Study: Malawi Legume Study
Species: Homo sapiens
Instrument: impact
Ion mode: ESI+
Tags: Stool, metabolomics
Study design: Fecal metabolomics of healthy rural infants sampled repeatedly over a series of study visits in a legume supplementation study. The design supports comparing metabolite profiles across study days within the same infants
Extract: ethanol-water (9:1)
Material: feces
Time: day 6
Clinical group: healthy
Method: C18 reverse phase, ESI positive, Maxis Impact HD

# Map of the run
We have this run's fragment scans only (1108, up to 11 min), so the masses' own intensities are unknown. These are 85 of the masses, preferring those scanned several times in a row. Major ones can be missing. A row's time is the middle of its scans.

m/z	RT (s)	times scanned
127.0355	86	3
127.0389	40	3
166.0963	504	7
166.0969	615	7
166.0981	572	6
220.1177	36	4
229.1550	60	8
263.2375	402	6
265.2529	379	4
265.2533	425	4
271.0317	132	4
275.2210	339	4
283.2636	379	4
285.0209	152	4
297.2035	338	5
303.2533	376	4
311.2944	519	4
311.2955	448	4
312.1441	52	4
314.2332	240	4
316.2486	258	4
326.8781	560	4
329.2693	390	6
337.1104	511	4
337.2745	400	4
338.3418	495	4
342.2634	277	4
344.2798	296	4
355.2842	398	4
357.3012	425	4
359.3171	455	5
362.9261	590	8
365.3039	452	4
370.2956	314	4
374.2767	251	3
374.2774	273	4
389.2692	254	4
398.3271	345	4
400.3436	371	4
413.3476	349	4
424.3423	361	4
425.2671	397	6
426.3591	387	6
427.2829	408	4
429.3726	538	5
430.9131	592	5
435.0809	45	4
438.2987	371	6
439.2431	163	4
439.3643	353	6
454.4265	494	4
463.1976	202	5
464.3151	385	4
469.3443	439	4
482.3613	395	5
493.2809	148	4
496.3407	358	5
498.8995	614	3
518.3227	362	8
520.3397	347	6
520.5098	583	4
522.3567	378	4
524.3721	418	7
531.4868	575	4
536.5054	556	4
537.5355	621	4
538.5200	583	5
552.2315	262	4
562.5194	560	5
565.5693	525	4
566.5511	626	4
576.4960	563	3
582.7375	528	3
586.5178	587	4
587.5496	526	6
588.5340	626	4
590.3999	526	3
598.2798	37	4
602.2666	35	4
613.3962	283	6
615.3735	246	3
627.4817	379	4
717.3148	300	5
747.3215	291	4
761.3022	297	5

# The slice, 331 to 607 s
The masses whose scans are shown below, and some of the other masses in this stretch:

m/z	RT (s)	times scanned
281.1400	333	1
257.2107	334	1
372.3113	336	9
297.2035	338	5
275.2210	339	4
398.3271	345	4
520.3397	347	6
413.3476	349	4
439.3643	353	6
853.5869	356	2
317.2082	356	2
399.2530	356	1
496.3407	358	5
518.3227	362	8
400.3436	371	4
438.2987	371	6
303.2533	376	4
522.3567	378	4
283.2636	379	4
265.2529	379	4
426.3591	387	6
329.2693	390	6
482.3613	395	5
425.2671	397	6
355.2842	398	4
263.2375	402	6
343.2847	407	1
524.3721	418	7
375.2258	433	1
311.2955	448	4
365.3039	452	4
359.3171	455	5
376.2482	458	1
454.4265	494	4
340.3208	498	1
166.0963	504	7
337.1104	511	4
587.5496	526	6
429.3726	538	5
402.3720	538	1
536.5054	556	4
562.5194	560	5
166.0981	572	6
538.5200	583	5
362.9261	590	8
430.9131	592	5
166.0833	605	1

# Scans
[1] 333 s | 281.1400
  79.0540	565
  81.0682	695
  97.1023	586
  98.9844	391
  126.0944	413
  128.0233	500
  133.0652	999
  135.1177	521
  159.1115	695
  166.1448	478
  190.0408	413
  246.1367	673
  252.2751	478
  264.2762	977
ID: Ion formula probably C15H21O5+. This scan alone may not settle the call. Some main peaks are unassigned, so the spectrum may be mixed.

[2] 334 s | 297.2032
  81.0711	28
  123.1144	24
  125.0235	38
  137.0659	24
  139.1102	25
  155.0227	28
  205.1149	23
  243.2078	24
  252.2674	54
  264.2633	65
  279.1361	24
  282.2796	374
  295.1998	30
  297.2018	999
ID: Composition C15H30NaO4+; not identified further. This ion alone may not settle the call.

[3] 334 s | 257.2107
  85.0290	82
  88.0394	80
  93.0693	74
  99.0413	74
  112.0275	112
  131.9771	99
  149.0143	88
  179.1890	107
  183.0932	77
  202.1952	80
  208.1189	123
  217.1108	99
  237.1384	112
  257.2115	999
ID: Ion formula probably C15H29O3+. This scan alone may not settle the call.

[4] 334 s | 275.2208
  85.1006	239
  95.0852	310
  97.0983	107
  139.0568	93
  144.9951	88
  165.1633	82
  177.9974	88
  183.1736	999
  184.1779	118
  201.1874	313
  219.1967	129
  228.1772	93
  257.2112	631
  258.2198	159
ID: Likely the lipid MG 12:0 (C15H30O4, [M+H]+).

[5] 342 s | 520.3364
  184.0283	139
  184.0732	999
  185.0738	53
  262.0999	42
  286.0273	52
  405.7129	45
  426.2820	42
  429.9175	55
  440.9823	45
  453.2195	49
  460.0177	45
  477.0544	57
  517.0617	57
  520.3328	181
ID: C26H51NO7P+; most likely C26H50NO7P as [M+H]+. No structure assigned. Likely class: Glycerophospholipids. This scan alone may not settle the call.

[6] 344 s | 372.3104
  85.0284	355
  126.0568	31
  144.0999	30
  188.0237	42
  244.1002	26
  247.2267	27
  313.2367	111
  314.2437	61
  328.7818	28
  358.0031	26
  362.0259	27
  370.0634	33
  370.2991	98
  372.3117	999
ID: Composition C21H42NO4+; not identified further. Likely class: Fatty Acyls.

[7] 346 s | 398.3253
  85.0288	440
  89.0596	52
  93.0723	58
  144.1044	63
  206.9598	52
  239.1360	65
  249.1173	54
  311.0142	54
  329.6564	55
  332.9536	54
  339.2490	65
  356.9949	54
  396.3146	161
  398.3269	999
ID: Ion formula probably C23H44NO4+.

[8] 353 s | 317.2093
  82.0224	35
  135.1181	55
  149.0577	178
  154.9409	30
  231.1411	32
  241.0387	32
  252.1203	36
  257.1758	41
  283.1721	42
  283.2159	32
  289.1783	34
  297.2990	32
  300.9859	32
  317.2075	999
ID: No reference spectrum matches. Formula: undetermined. Neutral losses: C2H4 to 289.1783.

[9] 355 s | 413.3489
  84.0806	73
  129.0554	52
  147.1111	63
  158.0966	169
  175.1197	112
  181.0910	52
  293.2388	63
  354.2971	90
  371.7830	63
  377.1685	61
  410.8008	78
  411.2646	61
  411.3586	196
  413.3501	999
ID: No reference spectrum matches. Formula: undetermined. Small ions: 158.0966 C11H12N+, 129.0554 C6H9O3+, 84.0806 C5H10N+. Possible markers: 84.0806 (lysine or pipecolate immonium).

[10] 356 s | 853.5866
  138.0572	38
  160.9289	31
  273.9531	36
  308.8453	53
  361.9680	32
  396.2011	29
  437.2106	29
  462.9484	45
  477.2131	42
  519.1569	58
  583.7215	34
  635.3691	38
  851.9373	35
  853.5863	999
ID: Composition C42H86NaO15+; not identified further. This ion alone may not settle the call.

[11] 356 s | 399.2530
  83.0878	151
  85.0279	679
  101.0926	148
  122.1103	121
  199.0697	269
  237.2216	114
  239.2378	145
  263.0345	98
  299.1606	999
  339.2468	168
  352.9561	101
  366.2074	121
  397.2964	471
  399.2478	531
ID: [M+H]+ of C18H39O7P; probably Tri(butoxyethyl)phosphate, CCCCOCCOP(=O)(OCCOCCCC)OCCOCCCC or a near isomer. Likely class: Organic phosphoric acids and derivatives. This scan alone may not settle the call.
Chance of each structure for C18H39O7P [M+H]+: Tri(butoxyethyl)phosphate, CCCCOCCOP(=O)(OCCOCCCC)OCCOCCCC: 45%; tris[1-(2-methylpropoxy)ethyl] phosphate, CC(C)COC(C)OP(=O)(OC(C)OCC(C)C)OC(C)OCC(C)C: 10%; not listed: 45%

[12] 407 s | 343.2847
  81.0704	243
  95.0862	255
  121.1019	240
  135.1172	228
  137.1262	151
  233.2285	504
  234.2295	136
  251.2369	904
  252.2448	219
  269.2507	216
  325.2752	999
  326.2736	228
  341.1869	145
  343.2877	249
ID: C20H39O4+; most likely C20H38O4 as [M+H]+. No structure assigned. Likely class: Glycerolipids.

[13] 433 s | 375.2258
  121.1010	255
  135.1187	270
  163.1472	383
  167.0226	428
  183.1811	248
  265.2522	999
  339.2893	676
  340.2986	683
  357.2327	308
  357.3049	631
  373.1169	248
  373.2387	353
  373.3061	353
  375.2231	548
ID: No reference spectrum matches. Formula: undetermined. Small ions: 163.1472 C12H19+, 121.1010 C9H13+.

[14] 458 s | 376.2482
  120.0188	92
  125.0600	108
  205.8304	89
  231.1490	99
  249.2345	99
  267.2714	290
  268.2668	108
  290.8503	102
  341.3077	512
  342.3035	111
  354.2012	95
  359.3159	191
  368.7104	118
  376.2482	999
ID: Ion formula probably C22H34NO4+. Some main peaks are unassigned, so the spectrum may be mixed.

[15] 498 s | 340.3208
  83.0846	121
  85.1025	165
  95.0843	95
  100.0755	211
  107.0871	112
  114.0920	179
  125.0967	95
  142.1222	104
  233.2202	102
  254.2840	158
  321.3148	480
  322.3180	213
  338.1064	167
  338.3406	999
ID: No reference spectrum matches. Formula: undetermined. Small ions: 125.0967 C8H13O+, 114.0920 C6H12NO+, 83.0846 C6H11+.

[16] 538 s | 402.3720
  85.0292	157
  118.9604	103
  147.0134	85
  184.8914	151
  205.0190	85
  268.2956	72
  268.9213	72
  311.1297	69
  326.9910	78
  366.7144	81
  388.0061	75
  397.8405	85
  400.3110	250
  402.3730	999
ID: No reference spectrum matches. Formula: undetermined. Small ions: 85.0292 C4H5O2+.

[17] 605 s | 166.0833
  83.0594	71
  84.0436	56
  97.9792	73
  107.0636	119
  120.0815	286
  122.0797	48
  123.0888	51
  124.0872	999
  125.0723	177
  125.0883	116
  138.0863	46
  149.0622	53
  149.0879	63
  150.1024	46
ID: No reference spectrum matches. Formula: undetermined. Small ions: 84.0436 C4H6NO+.

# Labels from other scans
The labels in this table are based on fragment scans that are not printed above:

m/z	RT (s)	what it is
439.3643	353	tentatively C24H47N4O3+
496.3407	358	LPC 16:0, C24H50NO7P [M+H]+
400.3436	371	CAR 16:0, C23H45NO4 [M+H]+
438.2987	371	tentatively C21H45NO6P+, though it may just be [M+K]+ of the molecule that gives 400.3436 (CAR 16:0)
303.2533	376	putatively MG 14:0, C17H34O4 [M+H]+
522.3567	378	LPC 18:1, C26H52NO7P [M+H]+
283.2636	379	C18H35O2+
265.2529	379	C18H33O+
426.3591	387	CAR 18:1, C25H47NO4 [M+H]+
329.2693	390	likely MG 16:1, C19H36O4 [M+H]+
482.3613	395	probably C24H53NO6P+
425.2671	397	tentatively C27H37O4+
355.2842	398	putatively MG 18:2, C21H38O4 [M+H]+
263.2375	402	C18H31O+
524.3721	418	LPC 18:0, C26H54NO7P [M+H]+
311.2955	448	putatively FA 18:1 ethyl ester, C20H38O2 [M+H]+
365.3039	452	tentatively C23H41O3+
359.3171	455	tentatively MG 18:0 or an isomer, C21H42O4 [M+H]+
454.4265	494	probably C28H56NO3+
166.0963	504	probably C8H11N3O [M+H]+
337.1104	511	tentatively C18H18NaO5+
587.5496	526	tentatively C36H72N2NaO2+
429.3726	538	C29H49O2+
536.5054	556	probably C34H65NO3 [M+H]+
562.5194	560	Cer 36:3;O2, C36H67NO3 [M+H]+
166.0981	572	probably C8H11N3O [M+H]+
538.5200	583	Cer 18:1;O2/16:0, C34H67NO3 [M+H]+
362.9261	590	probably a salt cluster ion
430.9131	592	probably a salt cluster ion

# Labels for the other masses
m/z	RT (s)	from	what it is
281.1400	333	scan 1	tentatively C15H21O5+ (the spectrum may be mixed)
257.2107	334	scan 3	tentatively C15H29O3+
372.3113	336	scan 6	C21H42NO4+
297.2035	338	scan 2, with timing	probably [M+Na]+ of the molecule that gives 275.2210 (likely MG 12:0)
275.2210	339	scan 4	likely MG 12:0, C15H30O4 [M+H]+
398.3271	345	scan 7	tentatively C23H44NO4+
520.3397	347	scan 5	probably C26H50NO7P [M+H]+
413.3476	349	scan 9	unassigned
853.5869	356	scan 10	probably C42H86NaO15+
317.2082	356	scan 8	unassigned
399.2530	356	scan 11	likely Tri(butoxyethyl)phosphate or an isomer, C18H39O7P [M+H]+, usually a lab contaminant
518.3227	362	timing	probably [M+Na]+ of the molecule that gives 496.3407 (LPC 16:0)
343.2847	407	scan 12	probably C20H38O4 [M+H]+
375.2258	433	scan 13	unassigned
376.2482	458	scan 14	tentatively C22H34NO4+ (the spectrum may be mixed)
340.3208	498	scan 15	unassigned
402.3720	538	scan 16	unassigned
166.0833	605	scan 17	unassigned

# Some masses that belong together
- At 339 s, 2 masses probably come from one molecule, likely MG 12:0 (C15H30O4): 275.2210 [M+H]+ and 297.2035 [M+Na]+.
- At 358 s, 2 masses probably come from one molecule, LPC 16:0 (C24H50NO7P): 496.3407 [M+H]+ and 518.3227 [M+Na]+.